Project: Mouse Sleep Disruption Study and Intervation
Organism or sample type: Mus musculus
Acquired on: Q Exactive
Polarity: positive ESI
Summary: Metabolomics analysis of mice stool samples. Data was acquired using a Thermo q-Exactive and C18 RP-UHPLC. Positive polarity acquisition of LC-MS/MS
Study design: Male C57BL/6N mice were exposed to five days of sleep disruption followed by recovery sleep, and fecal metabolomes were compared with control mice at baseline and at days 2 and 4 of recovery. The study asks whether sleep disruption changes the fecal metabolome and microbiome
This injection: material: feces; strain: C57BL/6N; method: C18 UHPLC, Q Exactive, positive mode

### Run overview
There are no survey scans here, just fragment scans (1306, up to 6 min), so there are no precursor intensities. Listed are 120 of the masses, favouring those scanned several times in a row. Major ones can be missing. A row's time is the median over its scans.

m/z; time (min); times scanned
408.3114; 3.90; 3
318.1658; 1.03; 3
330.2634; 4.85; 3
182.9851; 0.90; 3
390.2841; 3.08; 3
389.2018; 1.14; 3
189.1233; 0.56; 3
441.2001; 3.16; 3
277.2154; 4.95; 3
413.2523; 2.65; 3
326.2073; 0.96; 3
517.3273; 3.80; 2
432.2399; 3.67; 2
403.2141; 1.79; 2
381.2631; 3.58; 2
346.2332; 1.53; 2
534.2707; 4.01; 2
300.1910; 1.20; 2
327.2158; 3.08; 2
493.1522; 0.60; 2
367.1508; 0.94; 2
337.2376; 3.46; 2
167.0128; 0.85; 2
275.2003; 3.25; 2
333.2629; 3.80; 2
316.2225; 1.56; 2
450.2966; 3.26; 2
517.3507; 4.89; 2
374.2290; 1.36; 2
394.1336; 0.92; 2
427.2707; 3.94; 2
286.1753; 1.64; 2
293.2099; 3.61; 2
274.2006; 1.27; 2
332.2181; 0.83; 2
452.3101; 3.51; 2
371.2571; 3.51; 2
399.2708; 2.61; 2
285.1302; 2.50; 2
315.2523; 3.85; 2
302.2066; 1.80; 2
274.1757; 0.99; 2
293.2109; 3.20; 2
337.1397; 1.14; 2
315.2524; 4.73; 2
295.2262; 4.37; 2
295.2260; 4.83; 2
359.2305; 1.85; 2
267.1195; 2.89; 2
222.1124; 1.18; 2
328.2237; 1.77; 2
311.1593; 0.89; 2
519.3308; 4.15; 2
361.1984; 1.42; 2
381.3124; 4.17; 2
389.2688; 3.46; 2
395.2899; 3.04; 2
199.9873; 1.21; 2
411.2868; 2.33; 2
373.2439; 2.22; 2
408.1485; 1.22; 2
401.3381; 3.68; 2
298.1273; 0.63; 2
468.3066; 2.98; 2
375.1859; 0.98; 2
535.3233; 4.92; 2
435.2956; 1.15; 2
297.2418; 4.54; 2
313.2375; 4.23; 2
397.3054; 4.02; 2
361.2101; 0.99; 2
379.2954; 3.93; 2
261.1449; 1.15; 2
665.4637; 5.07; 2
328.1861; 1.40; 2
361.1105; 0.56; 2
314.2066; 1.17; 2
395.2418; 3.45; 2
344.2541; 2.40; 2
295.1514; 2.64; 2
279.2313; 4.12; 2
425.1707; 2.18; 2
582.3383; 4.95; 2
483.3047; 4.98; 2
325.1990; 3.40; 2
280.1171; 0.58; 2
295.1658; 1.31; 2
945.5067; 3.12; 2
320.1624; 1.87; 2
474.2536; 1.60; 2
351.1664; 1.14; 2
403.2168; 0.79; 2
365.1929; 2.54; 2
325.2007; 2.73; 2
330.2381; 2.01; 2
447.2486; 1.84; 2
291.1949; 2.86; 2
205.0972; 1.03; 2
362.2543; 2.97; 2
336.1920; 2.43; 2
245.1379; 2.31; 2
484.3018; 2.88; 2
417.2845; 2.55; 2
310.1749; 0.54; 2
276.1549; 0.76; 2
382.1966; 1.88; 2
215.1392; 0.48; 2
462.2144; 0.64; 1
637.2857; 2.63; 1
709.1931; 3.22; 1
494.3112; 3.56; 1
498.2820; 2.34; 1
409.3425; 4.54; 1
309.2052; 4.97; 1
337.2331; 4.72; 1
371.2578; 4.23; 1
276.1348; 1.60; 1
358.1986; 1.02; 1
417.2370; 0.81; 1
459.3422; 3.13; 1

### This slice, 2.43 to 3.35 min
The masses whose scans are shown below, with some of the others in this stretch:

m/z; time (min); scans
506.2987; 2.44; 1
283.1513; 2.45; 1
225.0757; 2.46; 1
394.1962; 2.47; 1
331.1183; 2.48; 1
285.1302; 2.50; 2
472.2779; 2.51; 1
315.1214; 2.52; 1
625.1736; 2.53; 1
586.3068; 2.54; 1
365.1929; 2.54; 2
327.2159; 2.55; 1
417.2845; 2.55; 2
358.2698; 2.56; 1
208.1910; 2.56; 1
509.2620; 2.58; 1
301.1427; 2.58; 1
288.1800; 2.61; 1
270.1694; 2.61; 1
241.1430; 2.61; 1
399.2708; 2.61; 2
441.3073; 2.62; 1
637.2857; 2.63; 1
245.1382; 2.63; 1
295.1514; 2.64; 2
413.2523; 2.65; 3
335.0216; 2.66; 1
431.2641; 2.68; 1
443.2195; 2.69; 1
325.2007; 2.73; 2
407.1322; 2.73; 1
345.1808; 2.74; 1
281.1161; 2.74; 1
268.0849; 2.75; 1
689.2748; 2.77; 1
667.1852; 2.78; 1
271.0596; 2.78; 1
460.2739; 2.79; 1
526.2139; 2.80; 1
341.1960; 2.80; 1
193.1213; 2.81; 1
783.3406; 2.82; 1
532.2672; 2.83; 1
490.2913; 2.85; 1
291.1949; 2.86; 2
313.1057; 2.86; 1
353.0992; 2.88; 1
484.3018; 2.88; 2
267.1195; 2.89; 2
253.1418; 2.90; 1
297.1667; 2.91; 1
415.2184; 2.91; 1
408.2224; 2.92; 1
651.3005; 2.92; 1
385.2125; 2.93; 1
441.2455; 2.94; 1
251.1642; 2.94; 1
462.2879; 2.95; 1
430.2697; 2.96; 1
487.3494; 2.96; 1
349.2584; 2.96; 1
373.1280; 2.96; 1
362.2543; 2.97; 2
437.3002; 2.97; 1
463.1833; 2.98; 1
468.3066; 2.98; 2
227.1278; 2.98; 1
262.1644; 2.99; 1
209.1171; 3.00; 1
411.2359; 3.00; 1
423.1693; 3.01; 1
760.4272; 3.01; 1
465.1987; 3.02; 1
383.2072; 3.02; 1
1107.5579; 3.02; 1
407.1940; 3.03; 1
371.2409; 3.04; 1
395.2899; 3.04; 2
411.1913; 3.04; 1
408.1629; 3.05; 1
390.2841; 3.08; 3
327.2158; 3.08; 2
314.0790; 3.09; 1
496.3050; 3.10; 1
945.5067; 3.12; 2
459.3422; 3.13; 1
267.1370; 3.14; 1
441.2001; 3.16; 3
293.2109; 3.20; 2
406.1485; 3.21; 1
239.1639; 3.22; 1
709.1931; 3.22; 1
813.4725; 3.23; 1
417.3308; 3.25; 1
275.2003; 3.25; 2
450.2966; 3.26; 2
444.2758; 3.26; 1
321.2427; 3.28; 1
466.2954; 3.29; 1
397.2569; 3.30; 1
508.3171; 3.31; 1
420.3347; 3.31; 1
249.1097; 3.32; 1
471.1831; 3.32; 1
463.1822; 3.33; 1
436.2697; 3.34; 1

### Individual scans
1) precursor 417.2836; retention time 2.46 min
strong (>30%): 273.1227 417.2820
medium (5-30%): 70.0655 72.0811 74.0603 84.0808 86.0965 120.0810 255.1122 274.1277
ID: Low-mass fragments fit 120.0810 C8H10N+, 86.0965 C5H12N+, 84.0808 C5H10N+, 74.0603 C3H8NO+, 72.0811 C4H10N+, 70.0655 C4H8N+. Possible markers: 120.0810 (phenylalanine immonium), 86.0965 (leucine or isoleucine immonium), 84.0808 (lysine or pipecolate immonium). No formula scored well. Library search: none.

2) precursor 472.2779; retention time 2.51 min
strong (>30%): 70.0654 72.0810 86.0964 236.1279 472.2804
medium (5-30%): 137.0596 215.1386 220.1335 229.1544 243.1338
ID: Low-mass fragments fit 86.0964 C5H12N+, 72.0810 C4H10N+, 70.0654 C4H8N+. Possible markers: 86.0964 (leucine or isoleucine immonium), 70.0654 (proline immonium). Formula candidates: C26H38N3O5+, score 0.19. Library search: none.

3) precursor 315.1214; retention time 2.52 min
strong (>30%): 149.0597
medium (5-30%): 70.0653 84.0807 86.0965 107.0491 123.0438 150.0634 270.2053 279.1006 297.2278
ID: Ion C18H19O5+, likely [M+H]+ of C18H18O5; structure open. Confidence 0.79.
Candidates for C18H18O5 [M+H]+, with the chance of each: 5-Hydroxyenterolactone, O=C1OCC(Cc2cccc(O)c2)C1Cc1cc(O)cc(O)c1 10% | 4-Hydroxyenterolactone, O=C1OCC(Cc2cccc(O)c2)C1Cc1ccc(O)c(O)c1 6% | 4'-Hydroxyenterolactone, O=C1OCC(Cc2ccc(O)c(O)c2)C1Cc1cccc(O)c1 4% | 6'-Hydroxyenterolactone, O=C1OCC(Cc2cc(O)ccc2O)C1Cc1cccc(O)c1 3% | other 77%
Peak formulas, by exact mass: 107.0491: C7H7O+ | 123.0438: C7H7O2+ (loss of C11H12O3) | 149.0597: C9H9O2+ (loss of C9H10O3) | 279.1006: C18H15O3+ (loss of 2 H2O)

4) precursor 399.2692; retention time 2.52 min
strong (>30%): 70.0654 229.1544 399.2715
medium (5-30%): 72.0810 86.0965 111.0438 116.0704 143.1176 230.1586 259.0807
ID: Low-mass fragments fit 116.0704 C5H10NO2+, 86.0965 C5H12N+, 72.0810 C4H10N+, 70.0654 C4H8N+. Possible markers: 86.0965 (leucine or isoleucine immonium), 70.0654 (proline immonium). No formula scored well. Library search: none.

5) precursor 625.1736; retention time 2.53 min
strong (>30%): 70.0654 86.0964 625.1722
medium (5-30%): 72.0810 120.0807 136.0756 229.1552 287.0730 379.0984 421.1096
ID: Low-mass fragments fit 120.0807 C8H10N+, 86.0964 C5H12N+, 72.0810 C4H10N+, 70.0654 C4H8N+. Possible markers: 86.0964 (leucine or isoleucine immonium), 70.0654 (proline immonium). No formula scored well. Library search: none.

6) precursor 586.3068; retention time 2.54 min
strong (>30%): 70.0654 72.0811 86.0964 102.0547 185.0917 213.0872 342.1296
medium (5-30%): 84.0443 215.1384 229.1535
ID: [M+H]+ of C26H43N5O10; a weak lead is CCC(C)C(NC(=O)C(CC(=O)O)NC(=O)C(NC(=O)C1CCCN1C(=O)C(N)CCC(=O)O)C(C)CC)C(=O)O or something close to it. Confidence 0.52.
Peak formulas, by exact mass: 70.0654: C4H8N+ | 72.0811: C4H10N+ | 84.0443: C4H6NO+ | 86.0964: C5H12N+ | 102.0547: C4H8NO2+ | 185.0917: C8H13N2O3+ | 213.0872: C9H13N2O4+ | 215.1384: C10H19N2O3+ | 342.1296: C14H20N3O7+

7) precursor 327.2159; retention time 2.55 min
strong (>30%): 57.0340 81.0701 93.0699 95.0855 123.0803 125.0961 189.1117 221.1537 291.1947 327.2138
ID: Mass differences fit 2 H2O to 291.1947. Low-mass fragments fit 95.0855 C7H11+, 93.0699 C7H9+, 81.0701 C6H9+, 57.0340 C3H5O+. No formula scored well. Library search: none.

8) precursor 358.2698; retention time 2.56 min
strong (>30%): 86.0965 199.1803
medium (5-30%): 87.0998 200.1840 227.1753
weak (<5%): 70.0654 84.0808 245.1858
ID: Ion C18H36N3O4+, likely [M+H]+ of C18H35N3O4; structure open. Confidence 0.99.
Candidates for C18H35N3O4 [M+H]+, with the chance of each: Leu-leu-leu, CC(C)CC(N)C(=O)NC(CC(C)C)C(=O)NC(CC(C)C)C(=O)O 15% | Ile-Ile-Ile, CCC(C)C(N)C(=O)NC(C(=O)NC(C(=O)O)C(C)CC)C(C)CC 4% | other 81%
Peak formulas, by exact mass: 70.0654: C4H8N+ | 86.0965: C5H12N+ | 199.1803: C11H23N2O+ (loss of C7H13NO3) | 227.1753: C12H23N2O2+ (loss of C6H13NO2) | 245.1858: C12H25N2O3+ (loss of C6H11NO)

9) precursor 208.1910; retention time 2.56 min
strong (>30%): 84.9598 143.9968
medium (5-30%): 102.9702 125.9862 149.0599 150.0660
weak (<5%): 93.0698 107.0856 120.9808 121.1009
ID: Tentative composition C10H26NO3+. The call may need more than this one scan. Much of the strong signal is not assigned to this ion.

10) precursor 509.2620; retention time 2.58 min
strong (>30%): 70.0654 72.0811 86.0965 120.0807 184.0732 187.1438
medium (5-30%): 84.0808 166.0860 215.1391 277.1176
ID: Low-mass fragments fit 120.0807 C8H10N+, 86.0965 C5H12N+, 84.0808 C5H10N+, 72.0811 C4H10N+, 70.0654 C4H8N+. Possible markers: 120.0807 (phenylalanine immonium), 84.0808 (lysine or pipecolate immonium), 70.0654 (proline immonium). No formula scored well. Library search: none.

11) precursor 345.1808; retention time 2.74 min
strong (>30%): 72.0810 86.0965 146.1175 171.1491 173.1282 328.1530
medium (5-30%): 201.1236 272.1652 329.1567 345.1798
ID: Tentative composition C19H25N2O4+. The call may need more than this one scan. Confidence 0.53.
Peak formulas, by exact mass: 72.0810: C4H10N+ | 86.0965: C5H12N+ | 146.1175: C7H16NO2+ (loss of C12H9NO2) | 171.1491: C9H19N2O+ (loss of C10H6O3) | 173.1282: C8H17N2O2+ (loss of C11H8O2) | 201.1236: C9H17N2O3+ (loss of C10H8O) | 272.1652: C17H22NO2+ (loss of C2H3NO2) | 328.1530: C19H22NO4+ (loss of NH3) | 345.1798: C19H25N2O4+ precursor

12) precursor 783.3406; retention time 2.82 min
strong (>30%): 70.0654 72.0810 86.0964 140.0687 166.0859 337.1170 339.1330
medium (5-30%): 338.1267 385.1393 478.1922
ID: Low-mass fragments fit 86.0964 C5H12N+, 72.0810 C4H10N+, 70.0654 C4H8N+. Possible markers: 86.0964 (leucine or isoleucine immonium), 70.0654 (proline immonium). No formula scored well. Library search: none.

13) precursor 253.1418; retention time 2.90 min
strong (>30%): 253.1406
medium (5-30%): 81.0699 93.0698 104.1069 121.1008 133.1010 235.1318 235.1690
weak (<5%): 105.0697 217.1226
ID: Mass differences fit H2O to 235.1318. Low-mass fragments fit 133.1010 C10H13+, 105.0697 C8H9+, 104.1069 C5H14NO+, 93.0698 C7H9+, 81.0699 C6H9+. Possible markers: 104.1069 (choline). No formula scored well. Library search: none.

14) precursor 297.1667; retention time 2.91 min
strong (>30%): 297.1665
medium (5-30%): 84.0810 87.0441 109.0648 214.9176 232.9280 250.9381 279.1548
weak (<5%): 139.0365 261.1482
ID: Low-mass fragments fit 87.0441 C4H7O2+, 84.0810 C5H10N+. Possible markers: 84.0810 (lysine or pipecolate immonium). No formula scored well. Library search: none.

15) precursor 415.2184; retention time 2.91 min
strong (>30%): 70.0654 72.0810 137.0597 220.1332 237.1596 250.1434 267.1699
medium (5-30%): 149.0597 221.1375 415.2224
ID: Low-mass fragments fit 72.0810 C4H10N+, 70.0654 C4H8N+. Possible markers: 70.0654 (proline immonium). No formula scored well. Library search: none.

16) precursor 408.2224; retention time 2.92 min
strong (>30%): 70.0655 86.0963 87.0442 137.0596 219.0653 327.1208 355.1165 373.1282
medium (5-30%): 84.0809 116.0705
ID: Low-mass fragments fit 116.0705 C5H10NO2+, 87.0442 C4H7O2+, 86.0963 C5H12N+, 84.0809 C5H10N+, 70.0655 C4H8N+. Possible markers: 86.0963 (leucine or isoleucine immonium), 84.0809 (lysine or pipecolate immonium), 70.0655 (proline immonium). No formula scored well. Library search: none.

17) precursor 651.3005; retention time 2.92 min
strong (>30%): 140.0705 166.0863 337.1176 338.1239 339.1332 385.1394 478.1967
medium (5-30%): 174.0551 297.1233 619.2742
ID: Ion C34H43N4O9+, likely [M+H]+ of C34H42N4O9; structure open. Confidence 0.88.
Peak formulas, by exact mass: 140.0705: C7H10NO2+ | 166.0863: C9H12NO2+ | 174.0551: C10H8NO2+ | 297.1233: C17H17N2O3+ | 337.1176: C19H17N2O4+ | 338.1239: C16H20NO7+ | 339.1332: C19H19N2O4+ | 385.1394: C20H21N2O6+ | 478.1967: C26H28N3O6+ (loss of C8H15NO3) | 619.2742: C33H39N4O8+ (loss of CH4O)

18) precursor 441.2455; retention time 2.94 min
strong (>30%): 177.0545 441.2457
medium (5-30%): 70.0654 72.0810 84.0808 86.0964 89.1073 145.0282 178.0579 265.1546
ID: Low-mass fragments fit 89.1073 C4H13N2+, 86.0964 C5H12N+, 84.0808 C5H10N+, 72.0810 C4H10N+, 70.0654 C4H8N+. No formula scored well. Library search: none.

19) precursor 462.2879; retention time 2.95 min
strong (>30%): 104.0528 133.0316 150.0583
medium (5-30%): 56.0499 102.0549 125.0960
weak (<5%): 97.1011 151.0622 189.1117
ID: Tentative composition C23H44NO6S+. Confidence 0.72.
Peak formulas, by exact mass: 56.0499: C3H6N+ | 97.1011: C7H13+ | 102.0549: C4H8NO2+ | 104.0528: C4H10NS+ | 125.0960: C8H13O+ | 133.0316: C5H9O2S+ | 150.0583: C5H12NO2S+ | 189.1117: C9H17O4+

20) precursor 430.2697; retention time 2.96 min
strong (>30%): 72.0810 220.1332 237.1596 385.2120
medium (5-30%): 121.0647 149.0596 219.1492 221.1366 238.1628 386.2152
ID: Mass differences fit C2H7N to 385.2120. Low-mass fragments fit 72.0810 C4H10N+. Formula candidates: C24H36N3O4+, score 0.26. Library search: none.

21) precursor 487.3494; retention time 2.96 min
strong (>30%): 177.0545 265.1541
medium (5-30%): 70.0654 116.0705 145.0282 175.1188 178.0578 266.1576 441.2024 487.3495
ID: [M+Na]+ of C27H48N2O4; a weak lead is 1,3-diaminopropane-CA, CC(CCC(=O)NCCCN)C1CCC2C3C(O)CC4CC(O)CCC4(C)C3CC(O)C12C or something close to it. This ion alone may not settle the call. Confidence 0.68.
Peak formulas, by exact mass: 70.0654: C4H8N+ | 116.0705: C5H10NO2+ | 145.0282: C9H5O2+ | 177.0545: C10H9O3+ | 265.1541: C14H21N2O3+ | 487.3495: C27H48N2NaO4+ precursor

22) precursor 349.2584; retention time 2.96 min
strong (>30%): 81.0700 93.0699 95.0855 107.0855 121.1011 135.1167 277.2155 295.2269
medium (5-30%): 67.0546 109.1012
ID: Mass differences fit 3 H2O to 295.2269. Low-mass fragments fit 135.1167 C10H15+, 109.1012 C8H13+, 107.0855 C8H11+, 95.0855 C7H11+, 93.0699 C7H9+, 81.0700 C6H9+, 67.0546 C5H7+. No formula scored well. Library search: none.

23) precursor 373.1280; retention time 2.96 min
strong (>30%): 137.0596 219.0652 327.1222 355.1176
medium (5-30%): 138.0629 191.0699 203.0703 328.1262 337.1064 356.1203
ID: Ion C20H21O7+, likely [M+H]+ of C20H20O7; structure open. Confidence 0.85.
Peak formulas, by exact mass: 137.0596: C8H9O2+ | 191.0699: C11H11O3+ (loss of C9H10O4) | 203.0703: C12H11O3+ (loss of C8H10O4) | 219.0652: C12H11O4+ (loss of C8H10O3) | 327.1222: C19H19O5+ (loss of CH2O2) | 337.1064: C20H17O5+ (loss of 2 H2O) | 355.1176: C20H19O6+ (loss of H2O)

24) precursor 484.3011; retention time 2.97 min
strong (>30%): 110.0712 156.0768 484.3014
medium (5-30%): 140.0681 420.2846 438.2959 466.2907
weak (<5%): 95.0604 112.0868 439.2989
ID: Tentative composition C24H42N3O7+. This ion alone may not settle the call. Confidence 0.68.
Peak formulas, by exact mass: 95.0604: C5H7N2+ | 110.0712: C5H8N3+ | 112.0868: C5H10N3+ | 156.0768: C6H10N3O2+ | 420.2846: C23H38N3O4+ (loss of CH2O2 + H2O) | 438.2959: C23H40N3O5+ (loss of CH2O2) | 466.2907: C24H40N3O6+ (loss of H2O) | 484.3014: C24H42N3O7+ precursor

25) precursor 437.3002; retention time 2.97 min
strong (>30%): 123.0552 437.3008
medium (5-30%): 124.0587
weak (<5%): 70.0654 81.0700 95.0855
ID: Formula candidates: C24H41N2O5+, score 0.77. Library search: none.

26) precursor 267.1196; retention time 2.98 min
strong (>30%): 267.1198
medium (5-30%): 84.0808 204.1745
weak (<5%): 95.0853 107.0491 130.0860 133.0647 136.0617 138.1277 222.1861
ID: Low-mass fragments fit 95.0853 C7H11+. No formula scored well. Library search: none.

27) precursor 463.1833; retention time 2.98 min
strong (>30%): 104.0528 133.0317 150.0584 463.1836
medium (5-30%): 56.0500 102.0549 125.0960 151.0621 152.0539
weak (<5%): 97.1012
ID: Tentative composition C24H28N2NaO6+. Much of the strong signal is not assigned to this ion.

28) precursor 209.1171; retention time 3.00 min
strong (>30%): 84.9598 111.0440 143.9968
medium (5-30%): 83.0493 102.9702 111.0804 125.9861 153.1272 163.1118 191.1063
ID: Tentative composition C12H17O3+. Possibly formed in the source. Much of the strong signal is not assigned to this ion.

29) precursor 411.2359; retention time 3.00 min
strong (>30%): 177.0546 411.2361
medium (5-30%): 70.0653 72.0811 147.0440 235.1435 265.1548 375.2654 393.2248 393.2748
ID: Mass differences fit H2O to 393.2248. Low-mass fragments fit 72.0811 C4H10N+, 70.0653 C4H8N+. Possible markers: 70.0653 (proline immonium). No formula scored well. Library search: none.

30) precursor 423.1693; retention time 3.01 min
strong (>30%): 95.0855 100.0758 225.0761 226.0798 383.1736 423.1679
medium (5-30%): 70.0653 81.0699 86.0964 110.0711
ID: Low-mass fragments fit 95.0855 C7H11+, 86.0964 C5H12N+, 81.0699 C6H9+, 70.0653 C4H8N+. Possible markers: 86.0964 (leucine or isoleucine immonium), 70.0653 (proline immonium). Formula candidates: C19H27N4O5S+, score 0.12. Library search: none.

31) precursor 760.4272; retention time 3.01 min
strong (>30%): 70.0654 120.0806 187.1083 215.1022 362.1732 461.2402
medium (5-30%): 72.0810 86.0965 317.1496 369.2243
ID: Ion C37H58N7O10+, likely [M+H]+ of C37H57N7O10; structure open. This scan alone may not settle the call. Confidence 0.84.
Peak formulas, by exact mass: 70.0654: C4H8N+ | 72.0810: C4H10N+ | 86.0965: C5H12N+ | 120.0806: C8H10N+ | 187.1083: C8H15N2O3+ | 215.1022: C9H15N2O4+

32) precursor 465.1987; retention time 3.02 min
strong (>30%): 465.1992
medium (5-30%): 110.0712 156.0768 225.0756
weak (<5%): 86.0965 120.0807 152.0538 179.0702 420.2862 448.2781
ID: Ion formula C24H30N2NaO6+; adduct and structure open. This ion alone may not settle the call.

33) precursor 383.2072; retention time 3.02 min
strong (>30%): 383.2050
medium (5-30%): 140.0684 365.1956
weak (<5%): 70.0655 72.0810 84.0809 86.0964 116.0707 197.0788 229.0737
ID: Tentative composition C21H27N4O3+. Confidence 0.53.
Peak formulas, by exact mass: 70.0655: C4H8N+ | 72.0810: C4H10N+ | 84.0809: C5H10N+ | 86.0964: C5H12N+ | 116.0707: C5H10NO2+ | 140.0684: C5H8N4O+• | 197.0788: C8H11N3O3+• | 229.0737: C13H11NO3+• | 365.1956: C21H25N4O2+ (loss of H2O) | 383.2050: C21H27N4O3+ precursor

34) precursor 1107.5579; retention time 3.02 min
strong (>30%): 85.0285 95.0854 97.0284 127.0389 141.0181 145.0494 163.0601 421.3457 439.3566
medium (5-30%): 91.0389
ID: [M+H]+ of C53H86O24; a weak lead is CC1(C)CC2C3=CCC4C5(C)CCC(OC6OC(C(=O)O)C(O)C(O)C6OC6OC(CO)C(O)C(O)C6OC6OC(CO)C(O)C(O)C6O)C(C)(CO)C5CCC4(C)C3(C)CCC2(C)C(OC2OCC(O)C(O)C2O)C1O or something close to it. Confidence 0.53. Likely class: Prenol lipids.
Peak formulas, by exact mass: 85.0285: C4H5O2+ | 91.0389: C3H7O3+ | 95.0854: C7H11+ | 97.0284: C5H5O2+ | 127.0389: C6H7O3+ | 141.0181: C6H5O4+ | 145.0494: C6H9O4+ | 163.0601: C6H11O5+ | 421.3457: C30H45O+ | 439.3566: C30H47O2+

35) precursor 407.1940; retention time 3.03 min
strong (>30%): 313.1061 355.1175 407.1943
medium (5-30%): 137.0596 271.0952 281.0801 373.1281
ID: Ion formula C22H28N2NaO4+; adduct and structure open. This ion alone may not settle the call. Much of the strong signal is not assigned to this ion.

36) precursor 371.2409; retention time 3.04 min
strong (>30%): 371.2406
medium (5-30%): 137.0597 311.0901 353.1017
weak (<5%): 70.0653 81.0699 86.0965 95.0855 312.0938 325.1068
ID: Low-mass fragments fit 95.0855 C7H11+, 86.0965 C5H12N+, 81.0699 C6H9+, 70.0653 C4H8N+. Possible markers: 86.0965 (leucine or isoleucine immonium), 70.0653 (proline immonium). No formula scored well. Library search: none.

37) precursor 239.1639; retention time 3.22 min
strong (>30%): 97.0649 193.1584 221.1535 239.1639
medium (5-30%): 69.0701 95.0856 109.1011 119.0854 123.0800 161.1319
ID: Mass differences fit H2O to 221.1535, CH2O2 to 193.1584. Low-mass fragments fit 161.1319 C12H17+, 119.0854 C9H11+, 109.1011 C8H13+, 95.0856 C7H11+, 69.0701 C5H9+. No formula scored well. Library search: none.

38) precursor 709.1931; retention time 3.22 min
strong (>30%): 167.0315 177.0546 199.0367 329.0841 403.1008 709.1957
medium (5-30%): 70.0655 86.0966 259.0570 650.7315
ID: Low-mass fragments fit 86.0966 C5H12N+, 70.0655 C4H8N+. Possible markers: 70.0655 (proline immonium). No formula scored well. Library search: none.

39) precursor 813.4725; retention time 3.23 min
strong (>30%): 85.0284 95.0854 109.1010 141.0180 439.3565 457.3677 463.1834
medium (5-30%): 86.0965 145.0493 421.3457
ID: Low-mass fragments fit 109.1010 C8H13+, 95.0854 C7H11+, 86.0965 C5H12N+, 85.0284 C4H5O2+. Possible markers: 86.0965 (leucine or isoleucine immonium). No formula scored well. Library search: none.

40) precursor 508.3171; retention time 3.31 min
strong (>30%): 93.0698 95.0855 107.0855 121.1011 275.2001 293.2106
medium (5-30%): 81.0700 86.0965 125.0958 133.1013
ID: Low-mass fragments fit 133.1013 C10H13+, 107.0855 C8H11+, 95.0855 C7H11+, 93.0698 C7H9+, 86.0965 C5H12N+, 81.0700 C6H9+. Possible markers: 86.0965 (leucine or isoleucine immonium). Formula candidates: C30H42N3O4+, score 0.11. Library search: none.

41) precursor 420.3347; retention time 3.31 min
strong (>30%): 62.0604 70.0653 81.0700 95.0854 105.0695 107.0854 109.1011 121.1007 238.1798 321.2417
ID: Low-mass fragments fit 109.1011 C8H13+, 107.0854 C8H11+, 105.0695 C8H9+, 95.0854 C7H11+, 81.0700 C6H9+, 70.0653 C4H8N+, 62.0604 C2H8NO+. Possible markers: 70.0653 (proline immonium). No formula scored well. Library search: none.

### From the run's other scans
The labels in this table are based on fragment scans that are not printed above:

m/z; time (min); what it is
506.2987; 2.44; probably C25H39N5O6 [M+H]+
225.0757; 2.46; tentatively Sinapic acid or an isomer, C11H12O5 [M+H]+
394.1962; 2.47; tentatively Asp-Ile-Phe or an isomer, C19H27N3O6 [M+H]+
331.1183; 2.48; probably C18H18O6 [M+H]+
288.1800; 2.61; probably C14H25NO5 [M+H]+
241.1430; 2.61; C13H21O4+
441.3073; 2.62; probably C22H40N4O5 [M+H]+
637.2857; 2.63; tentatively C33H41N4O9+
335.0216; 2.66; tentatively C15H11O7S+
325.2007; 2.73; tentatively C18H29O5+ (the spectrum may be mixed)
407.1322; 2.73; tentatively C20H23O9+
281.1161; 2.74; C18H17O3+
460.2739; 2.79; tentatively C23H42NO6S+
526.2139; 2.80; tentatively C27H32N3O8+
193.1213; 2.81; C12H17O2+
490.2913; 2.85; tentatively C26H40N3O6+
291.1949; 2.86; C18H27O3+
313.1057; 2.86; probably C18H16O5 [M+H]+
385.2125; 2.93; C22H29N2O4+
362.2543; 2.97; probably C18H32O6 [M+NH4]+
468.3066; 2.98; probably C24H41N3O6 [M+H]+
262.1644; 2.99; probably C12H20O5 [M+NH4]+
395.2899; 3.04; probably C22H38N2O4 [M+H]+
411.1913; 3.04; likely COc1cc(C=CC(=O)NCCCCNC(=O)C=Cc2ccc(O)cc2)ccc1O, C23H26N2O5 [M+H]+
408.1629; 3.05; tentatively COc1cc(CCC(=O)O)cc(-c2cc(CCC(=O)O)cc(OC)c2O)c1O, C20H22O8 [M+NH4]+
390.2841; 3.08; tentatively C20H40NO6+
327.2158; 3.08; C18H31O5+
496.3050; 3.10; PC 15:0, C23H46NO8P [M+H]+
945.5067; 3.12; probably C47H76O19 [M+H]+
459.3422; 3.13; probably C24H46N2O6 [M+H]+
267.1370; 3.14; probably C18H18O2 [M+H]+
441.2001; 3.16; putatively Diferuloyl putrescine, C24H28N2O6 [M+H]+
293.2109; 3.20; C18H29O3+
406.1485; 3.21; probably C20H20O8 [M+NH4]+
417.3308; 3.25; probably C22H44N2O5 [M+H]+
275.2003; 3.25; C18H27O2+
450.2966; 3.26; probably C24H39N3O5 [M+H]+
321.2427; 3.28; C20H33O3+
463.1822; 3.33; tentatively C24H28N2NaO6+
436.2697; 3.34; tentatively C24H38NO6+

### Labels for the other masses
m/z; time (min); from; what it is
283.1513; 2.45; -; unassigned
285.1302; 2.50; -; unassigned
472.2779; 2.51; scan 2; unassigned
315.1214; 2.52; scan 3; probably C18H18O5 [M+H]+
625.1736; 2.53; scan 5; unassigned
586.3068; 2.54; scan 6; tentatively CCC(C)C(NC(=O)C(CC(=O)O)NC(=O)C(NC(=O)C1CCCN1C(=O)C(N)CCC(=O)O)C(C)CC)C(=O)O or an isomer, C26H43N5O10 [M+H]+
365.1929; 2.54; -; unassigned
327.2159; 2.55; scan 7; unassigned
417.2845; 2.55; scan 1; unassigned
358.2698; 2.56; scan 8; probably C18H35N3O4 [M+H]+
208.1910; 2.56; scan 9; tentatively C10H26NO3+ (the spectrum may be mixed)
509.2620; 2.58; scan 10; unassigned
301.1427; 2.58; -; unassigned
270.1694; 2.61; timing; probably [M+H-H2O]+ of the molecule that gives 288.1800 (C14H25NO5)
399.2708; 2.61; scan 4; unassigned
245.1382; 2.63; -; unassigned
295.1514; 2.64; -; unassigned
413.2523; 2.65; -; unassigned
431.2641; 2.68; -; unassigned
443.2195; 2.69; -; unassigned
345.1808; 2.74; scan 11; tentatively C19H25N2O4+
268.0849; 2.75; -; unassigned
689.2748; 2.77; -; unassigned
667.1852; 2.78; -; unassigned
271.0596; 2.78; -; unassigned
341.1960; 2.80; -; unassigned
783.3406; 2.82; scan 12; unassigned
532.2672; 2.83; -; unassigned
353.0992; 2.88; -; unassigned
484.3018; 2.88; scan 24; tentatively C24H42N3O7+
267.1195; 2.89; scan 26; unassigned
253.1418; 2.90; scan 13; unassigned
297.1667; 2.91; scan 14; unassigned
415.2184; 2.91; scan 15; unassigned
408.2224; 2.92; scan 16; unassigned
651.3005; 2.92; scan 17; probably C34H42N4O9 [M+H]+
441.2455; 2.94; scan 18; unassigned
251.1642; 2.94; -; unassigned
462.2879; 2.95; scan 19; tentatively C23H44NO6S+
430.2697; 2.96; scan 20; unassigned
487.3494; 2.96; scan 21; tentatively 1,3-diaminopropane-CA or an isomer, C27H48N2O4 [M+Na]+
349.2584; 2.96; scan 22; unassigned
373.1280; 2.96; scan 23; probably C20H20O7 [M+H]+
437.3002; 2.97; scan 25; unassigned
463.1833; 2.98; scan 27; tentatively C24H28N2NaO6+ (the spectrum may be mixed)
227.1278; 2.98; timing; probably [M+H-H2O]+ of the molecule that gives 262.1644 (C12H20O5)
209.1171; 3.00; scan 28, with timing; probably [M+H-2H2O]+ of the molecule that gives 262.1644 (C12H20O5)
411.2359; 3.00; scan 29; unassigned
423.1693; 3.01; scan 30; unassigned
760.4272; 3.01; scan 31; probably C37H57N7O10 [M+H]+
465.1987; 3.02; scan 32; probably C24H30N2NaO6+
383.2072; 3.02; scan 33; tentatively C21H27N4O3+
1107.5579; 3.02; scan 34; tentatively CC1(C)CC2C3=CCC4C5(C)CCC(OC6OC(C(=O)O)C(O)C(O)C6OC6OC(CO)C(O)C(O)C6OC6OC(CO)C(O)C(O)C6O)C(C)(CO)C5CCC4(C)C3(C)CCC2(C)C(OC2OCC(O)C(O)C2O)C1O or an isomer, C53H86O24 [M+H]+
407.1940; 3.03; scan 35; probably C22H28N2NaO4+ (the spectrum may be mixed)
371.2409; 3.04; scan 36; unassigned
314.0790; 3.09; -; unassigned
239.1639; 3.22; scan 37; unassigned
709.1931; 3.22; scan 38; unassigned
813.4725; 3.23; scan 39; unassigned
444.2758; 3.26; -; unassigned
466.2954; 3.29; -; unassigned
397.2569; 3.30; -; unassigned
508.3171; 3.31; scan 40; unassigned
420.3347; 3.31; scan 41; unassigned
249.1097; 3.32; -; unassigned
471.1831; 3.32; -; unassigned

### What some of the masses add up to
- At 2.61 min, 2 masses probably come from one molecule, C14H25NO5: 288.1800 [M+H]+ and 270.1694 [M+H-H2O]+.
- At 2.99 min, 3 masses probably come from one molecule, C12H20O5: 262.1644 [M+NH4]+, 227.1278 [M+H-H2O]+ and 209.1171 [M+H-2H2O]+.